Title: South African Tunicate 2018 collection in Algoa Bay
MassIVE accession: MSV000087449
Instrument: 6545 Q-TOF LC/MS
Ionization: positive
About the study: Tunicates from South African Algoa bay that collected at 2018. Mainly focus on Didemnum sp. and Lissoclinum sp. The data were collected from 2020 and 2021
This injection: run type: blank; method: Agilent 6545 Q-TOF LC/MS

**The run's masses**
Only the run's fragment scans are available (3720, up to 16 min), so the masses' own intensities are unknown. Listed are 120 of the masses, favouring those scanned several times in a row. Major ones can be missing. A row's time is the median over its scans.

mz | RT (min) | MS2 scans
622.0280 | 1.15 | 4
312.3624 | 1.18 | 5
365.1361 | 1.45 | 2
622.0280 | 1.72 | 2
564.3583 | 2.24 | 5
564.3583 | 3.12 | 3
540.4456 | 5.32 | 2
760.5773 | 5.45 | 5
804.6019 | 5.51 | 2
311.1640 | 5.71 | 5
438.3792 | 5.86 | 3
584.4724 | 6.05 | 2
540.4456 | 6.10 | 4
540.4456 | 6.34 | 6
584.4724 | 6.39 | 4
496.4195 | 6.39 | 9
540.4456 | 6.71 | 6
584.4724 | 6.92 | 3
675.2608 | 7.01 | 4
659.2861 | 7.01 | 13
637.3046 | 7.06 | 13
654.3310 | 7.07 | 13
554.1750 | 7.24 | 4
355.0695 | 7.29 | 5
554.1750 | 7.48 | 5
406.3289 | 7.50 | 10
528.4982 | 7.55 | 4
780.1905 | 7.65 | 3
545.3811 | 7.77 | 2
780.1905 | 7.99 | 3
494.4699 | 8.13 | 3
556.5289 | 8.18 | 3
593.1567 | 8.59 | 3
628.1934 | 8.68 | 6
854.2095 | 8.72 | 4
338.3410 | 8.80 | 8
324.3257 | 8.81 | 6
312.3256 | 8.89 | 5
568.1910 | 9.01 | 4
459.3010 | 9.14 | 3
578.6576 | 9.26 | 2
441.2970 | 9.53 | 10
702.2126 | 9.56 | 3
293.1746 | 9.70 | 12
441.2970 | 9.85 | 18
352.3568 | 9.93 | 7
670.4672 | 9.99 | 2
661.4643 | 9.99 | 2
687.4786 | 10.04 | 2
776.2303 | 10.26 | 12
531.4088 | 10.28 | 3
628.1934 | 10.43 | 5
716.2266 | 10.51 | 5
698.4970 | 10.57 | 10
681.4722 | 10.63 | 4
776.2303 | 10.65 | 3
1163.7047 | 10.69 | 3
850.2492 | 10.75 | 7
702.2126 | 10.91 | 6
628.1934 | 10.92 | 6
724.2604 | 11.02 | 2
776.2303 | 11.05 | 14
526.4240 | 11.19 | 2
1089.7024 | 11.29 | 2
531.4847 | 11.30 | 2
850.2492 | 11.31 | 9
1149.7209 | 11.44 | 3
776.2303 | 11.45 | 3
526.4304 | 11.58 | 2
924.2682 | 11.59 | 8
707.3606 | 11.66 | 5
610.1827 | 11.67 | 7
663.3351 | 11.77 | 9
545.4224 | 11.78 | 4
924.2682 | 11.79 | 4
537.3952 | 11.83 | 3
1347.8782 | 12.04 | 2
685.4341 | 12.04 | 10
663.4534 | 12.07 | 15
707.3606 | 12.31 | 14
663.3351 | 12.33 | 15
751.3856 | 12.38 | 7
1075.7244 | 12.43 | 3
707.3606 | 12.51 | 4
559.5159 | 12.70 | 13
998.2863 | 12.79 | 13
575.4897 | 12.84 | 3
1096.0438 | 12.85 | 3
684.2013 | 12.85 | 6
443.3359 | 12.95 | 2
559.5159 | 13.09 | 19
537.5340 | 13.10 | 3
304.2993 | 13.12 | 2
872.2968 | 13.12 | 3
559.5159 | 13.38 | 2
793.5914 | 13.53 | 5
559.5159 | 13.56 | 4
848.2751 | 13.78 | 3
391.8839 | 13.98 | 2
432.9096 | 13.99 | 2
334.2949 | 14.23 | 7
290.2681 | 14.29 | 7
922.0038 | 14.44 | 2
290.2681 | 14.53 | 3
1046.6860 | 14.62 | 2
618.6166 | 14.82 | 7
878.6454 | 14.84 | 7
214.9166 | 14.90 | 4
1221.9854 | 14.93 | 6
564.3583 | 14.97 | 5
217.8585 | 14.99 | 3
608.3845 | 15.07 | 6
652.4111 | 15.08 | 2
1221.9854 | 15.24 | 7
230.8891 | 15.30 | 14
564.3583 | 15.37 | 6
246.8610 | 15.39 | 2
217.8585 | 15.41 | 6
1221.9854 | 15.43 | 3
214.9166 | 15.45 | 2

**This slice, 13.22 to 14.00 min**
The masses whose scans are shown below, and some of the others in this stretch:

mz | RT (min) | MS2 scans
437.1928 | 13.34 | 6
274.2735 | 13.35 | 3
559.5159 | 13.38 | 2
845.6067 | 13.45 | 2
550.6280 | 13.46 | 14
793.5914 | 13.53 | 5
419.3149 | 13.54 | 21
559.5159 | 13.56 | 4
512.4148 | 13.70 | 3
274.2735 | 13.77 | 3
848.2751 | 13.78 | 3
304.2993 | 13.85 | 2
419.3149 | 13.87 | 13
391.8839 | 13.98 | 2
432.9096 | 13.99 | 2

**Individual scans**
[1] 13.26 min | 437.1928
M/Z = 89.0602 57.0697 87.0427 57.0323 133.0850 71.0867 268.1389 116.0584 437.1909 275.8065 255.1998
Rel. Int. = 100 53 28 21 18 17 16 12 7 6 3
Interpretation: Ion formula probably C24H30NaO6+. A better scan would help confirm this.
Peaks:
  437.1909 C24H30NaO6+ precursor
  57.0697 C4H9+

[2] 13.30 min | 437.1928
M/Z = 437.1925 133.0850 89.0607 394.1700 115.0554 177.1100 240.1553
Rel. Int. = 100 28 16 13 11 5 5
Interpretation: Ion formula probably C24H30NaO6+. A better scan would help confirm this.

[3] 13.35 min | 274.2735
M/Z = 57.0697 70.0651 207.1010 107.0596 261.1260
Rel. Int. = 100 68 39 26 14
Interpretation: Composition C16H36NO2+; not identified further.
Peaks:
  70.0651 C4H8N+
  57.0697 C4H9+

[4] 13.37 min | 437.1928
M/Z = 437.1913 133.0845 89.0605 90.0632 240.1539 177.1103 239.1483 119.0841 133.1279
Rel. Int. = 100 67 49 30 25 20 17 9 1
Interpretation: Ion formula probably C24H30NaO6+. A better scan would help confirm this.

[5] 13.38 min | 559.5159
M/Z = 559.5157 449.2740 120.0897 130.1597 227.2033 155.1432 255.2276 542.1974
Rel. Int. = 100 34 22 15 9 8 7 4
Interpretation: Ion formula probably C34H68N2NaO2+. Another ion of the same compound would help confirm this.

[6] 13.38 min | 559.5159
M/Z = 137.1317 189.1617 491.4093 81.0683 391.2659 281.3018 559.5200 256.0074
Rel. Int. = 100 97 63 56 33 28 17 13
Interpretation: [M+Na]+ of C34H68N2O2; a weak lead is N-[2-(hexadecanoylamino)ethyl]hexadecanamide, CCCCCCCCCCCCCCCC(=O)NCCNC(=O)CCCCCCCCCCCCCCC or something close to it. Another ion of the same compound would help confirm this.
Peaks:
  559.5200 C34H68N2NaO2+ precursor
  137.1317 C10H17+

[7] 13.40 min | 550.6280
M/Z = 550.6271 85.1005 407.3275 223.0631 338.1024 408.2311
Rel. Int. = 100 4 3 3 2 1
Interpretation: Ion formula probably C38H80N+.

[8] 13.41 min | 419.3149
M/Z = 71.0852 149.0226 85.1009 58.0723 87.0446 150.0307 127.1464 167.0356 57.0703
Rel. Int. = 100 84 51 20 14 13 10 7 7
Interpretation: Ranked ion formulas (unconfirmed): C26H43O4+, score 0.81. Top candidate: [M+H]+ of C26H42O4. Under C26H43O4+: peaks explained: 149.0226 C8H5O3+, 87.0446 C4H7O2+, 85.1009 C6H13+, 71.0852 C5H11+, 57.0703 C4H9+. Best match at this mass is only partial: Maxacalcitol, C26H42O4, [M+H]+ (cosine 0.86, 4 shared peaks). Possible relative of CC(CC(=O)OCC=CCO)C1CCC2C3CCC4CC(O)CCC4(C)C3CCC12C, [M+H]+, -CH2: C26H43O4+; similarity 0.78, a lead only.

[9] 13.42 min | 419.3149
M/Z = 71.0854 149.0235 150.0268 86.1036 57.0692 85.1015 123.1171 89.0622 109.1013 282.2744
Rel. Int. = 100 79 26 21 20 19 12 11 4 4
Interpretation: Ranked ion formulas (unconfirmed): C26H43O4+, score 0.77. Top candidate: [M+H]+ of C26H42O4. Under C26H43O4+: fragment formulas: 149.0235 C8H5O3+, 123.1171 C9H15+, 85.1015 C6H13+, 71.0854 C5H11+, 57.0692 C4H9+. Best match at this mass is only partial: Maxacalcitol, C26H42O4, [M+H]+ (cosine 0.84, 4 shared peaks).

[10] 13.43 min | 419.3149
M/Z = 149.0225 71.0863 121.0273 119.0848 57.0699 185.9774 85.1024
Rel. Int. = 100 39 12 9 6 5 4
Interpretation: Tentative: Diisononyl phthalate (C26H42O4, [M+H]+), CC(C)CCCCCCOC(=O)c1ccccc1C(=O)OCCCCCCC(C)C, or a close isomer. Ambiguous: Maxacalcitol (C=C1C(=CC=C2CCCC3(C)C2CCC3C(C)OCCC(C)(C)O)CC(O)CC1O) fits too.
Peaks:
  149.0225 C8H5O3+
  71.0863 C5H11+
  57.0699 C4H9+

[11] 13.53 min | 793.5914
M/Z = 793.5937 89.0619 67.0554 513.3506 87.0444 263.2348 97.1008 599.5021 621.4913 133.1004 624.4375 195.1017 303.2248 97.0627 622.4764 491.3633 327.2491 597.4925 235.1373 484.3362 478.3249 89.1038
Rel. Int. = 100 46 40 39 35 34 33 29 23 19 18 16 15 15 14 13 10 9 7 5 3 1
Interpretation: Fragments with one fitting formula: 133.1004 C10H13+, 97.1008 C7H13+, 87.0444 C4H7O2+.

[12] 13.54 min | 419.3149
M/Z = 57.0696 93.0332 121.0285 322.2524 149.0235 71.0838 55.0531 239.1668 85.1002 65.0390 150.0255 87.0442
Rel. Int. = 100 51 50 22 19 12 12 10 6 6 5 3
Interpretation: C26H42O4, [M+H]+: Diisononyl phthalate or an isomer (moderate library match). CC(C)CCCCCCOC(=O)c1ccccc1C(=O)OCCCCCCC(C)C.
Peaks:
  149.0235 C8H5O3+
  121.0285 C7H5O2+
  93.0332 C6H5O+
  65.0390 C5H5+
  57.0696 C4H9+

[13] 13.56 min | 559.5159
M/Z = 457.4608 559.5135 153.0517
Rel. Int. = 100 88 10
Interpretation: Ion formula probably C34H68N2NaO2+. Another ion of the same compound would help confirm this.

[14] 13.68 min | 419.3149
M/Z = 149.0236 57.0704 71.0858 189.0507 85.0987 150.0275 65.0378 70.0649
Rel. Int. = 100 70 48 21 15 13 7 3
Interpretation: Level 2: Diisononyl phthalate | C26H42O4 | [M+H]+ | CC(C)CCCCCCOC(=O)c1ccccc1C(=O)OCCCCCCC(C)C Alternative with the same formula: Maxacalcitol (C=C1C(=CC=C2CCCC3(C)C2CCC3C(C)OCCC(C)(C)O)CC(O)CC1O).
Peaks:
  149.0236 C8H5O3+
  71.0858 C5H11+
  65.0378 C5H5+
  57.0704 C4H9+

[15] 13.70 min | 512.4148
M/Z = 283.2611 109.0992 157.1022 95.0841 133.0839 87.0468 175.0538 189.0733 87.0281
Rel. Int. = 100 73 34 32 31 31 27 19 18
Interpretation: Ion formula probably C26H58NO8+. A better scan would help confirm this. Much of the strong signal is not assigned to this ion.

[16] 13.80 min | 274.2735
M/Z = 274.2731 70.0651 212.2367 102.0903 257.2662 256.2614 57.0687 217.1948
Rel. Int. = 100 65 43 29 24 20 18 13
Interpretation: Ion C16H36NO2+, likely [M+H]+ of C16H35NO2; structure open.
Peaks:
  274.2731 C16H36NO2+ precursor
  212.2367 C14H30N+ (loss of C2H6O2)
  102.0903 C5H12NO+ (loss of C11H24O)
  70.0651 C4H8N+
Candidates, with the chance of each:
  Lauryldiethanolamine, CCCCCCCCCCCCN(CCO)CCO as [M+H]+ 0.47
  Ethyl myristate, CCCCCCCCCCCCCC(=O)OCC as [M+NH4]+ 0.07
  not listed 0.46

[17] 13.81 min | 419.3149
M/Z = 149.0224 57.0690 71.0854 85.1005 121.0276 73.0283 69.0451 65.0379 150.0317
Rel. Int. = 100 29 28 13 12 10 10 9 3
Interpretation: Putatively Diisononyl phthalate (C26H42O4, [M+H]+): CC(C)CCCCCCOC(=O)c1ccccc1C(=O)OCCCCCCC(C)C Alternative with the same formula: Maxacalcitol (C=C1C(=CC=C2CCCC3(C)C2CCC3C(C)OCCC(C)(C)O)CC(O)CC1O).
Peaks:
  149.0224 C8H5O3+
  121.0276 C7H5O2+
  85.1005 C6H13+
  71.0854 C5H11+
  65.0379 C5H5+
  57.0690 C4H9+

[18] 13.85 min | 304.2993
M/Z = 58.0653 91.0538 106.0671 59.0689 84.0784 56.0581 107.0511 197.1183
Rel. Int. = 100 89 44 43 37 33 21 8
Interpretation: Composition C21H38N+; not identified further.
Peaks:
  91.0538 C7H7+
  58.0653 C3H8N+

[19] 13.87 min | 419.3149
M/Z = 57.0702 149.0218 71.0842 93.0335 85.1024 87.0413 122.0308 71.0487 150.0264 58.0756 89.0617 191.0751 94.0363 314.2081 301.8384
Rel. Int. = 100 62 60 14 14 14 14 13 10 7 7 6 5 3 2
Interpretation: Composition C26H43O4+; not identified further. A better scan would help confirm this.

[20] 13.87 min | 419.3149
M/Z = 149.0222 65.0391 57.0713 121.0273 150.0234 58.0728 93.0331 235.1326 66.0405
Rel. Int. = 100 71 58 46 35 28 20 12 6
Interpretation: [M+H]+, C26H42O4, CC(C)CCCCCCOC(=O)c1ccccc1C(=O)OCCCCCCC(C)C, Diisononyl phthalate [level 2] Stereochemistry is not determined.
Peaks:
  93.0331 C6H5O+
  65.0391 C5H5+

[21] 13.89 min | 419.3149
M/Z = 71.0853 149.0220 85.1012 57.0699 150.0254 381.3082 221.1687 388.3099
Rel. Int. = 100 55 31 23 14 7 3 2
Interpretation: Fragments with one fitting formula: 85.1012 C6H13+, 71.0853 C5H11+, 57.0699 C4H9+.

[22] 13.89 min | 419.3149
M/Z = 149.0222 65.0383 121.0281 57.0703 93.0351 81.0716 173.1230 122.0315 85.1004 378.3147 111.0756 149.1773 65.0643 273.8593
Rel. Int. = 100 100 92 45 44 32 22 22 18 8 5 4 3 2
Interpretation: Ion C26H43O4+, likely [M+H]+ of C26H42O4; structure open. A better scan would help confirm this.
Peaks:
  121.0281 C7H5O2+
  85.1004 C6H13+
  65.0383 C5H5+
  57.0703 C4H9+
Candidates for C26H42O4 [M+H]+, with the chance of each:
  Diisononyl phthalate, CC(C)CCCCCCOC(=O)c1ccccc1C(=O)OCCCCCCC(C)C 0.10
  Octyl decyl phthalate, CCCCCCCCCCOC(=O)c1ccccc1C(=O)OCCCCCCCC 0.05
  Bis(3,5,5-trimethylhexyl) phthalate, CC(CCOC(=O)c1ccccc1C(=O)OCCC(C)CC(C)(C)C)CC(C)(C)C 0.04
  bis(2,6-dimethylheptyl) benzene-1,2-dicarboxylate, CC(C)CCCC(C)COC(=O)c1ccccc1C(=O)OCC(C)CCCC(C)C 0.03
  Dinonyl phthalate, CCCCCCCCCOC(=O)c1ccccc1C(=O)OCCCCCCCCC 0.03
  not listed 0.75

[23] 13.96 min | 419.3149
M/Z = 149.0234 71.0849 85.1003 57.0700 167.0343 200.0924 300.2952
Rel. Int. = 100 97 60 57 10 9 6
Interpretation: Ranked ion formulas (unconfirmed): C26H43O4+, score 0.86. Top candidate: [M+H]+ of C26H42O4. Under C26H43O4+: fragments: 167.0343 C8H7O4+, 149.0234 C8H5O3+, 85.1003 C6H13+, 71.0849 C5H11+, 57.0700 C4H9+. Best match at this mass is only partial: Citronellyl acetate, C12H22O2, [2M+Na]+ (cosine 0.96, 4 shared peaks).

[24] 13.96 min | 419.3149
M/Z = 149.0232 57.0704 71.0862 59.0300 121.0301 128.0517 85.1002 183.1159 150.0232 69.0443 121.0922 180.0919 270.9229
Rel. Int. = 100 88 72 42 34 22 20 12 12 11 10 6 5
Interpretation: Ion C26H43O4+, likely [M+H]+ of C26H42O4; structure open. A better scan would help confirm this.
Peaks:
  183.1159 C14H15+
  149.0232 C8H5O3+
  85.1002 C6H13+
  71.0862 C5H11+
  57.0704 C4H9+

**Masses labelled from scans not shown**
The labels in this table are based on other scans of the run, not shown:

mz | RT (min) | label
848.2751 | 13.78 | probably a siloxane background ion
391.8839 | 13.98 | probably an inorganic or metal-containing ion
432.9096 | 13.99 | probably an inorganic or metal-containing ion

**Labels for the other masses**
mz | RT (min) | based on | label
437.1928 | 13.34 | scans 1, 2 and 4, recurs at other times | tentatively C24H30NaO6+ (perhaps background, or a peak's tail)
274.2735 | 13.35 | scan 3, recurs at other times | C16H36NO2+ (perhaps background, or a peak's tail)
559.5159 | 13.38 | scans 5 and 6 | tentatively N-[2-(hexadecanoylamino)ethyl]hexadecanamide or an isomer, C34H68N2O2 [M+Na]+, usually a lab contaminant
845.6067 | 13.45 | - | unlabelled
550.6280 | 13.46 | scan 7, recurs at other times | tentatively C38H80N+ (perhaps background, or a peak's tail)
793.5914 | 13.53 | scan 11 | unlabelled
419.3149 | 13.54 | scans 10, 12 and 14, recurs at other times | putatively Diisononyl phthalate or an isomer, C26H42O4 [M+H]+, usually a lab contaminant (perhaps background, or a peak's tail)
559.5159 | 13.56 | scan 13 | tentatively C34H68N2NaO2+
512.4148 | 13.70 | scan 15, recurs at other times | tentatively C26H58NO8+ (the spectrum may be mixed) (perhaps background, or a peak's tail)
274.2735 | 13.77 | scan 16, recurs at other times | probably C16H35NO2 [M+H]+ (perhaps background, or a peak's tail)
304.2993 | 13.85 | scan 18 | C21H38N+
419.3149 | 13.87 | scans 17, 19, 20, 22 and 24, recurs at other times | putatively Diisononyl phthalate or an isomer, C26H42O4 [M+H]+, usually a lab contaminant (perhaps background, or a peak's tail)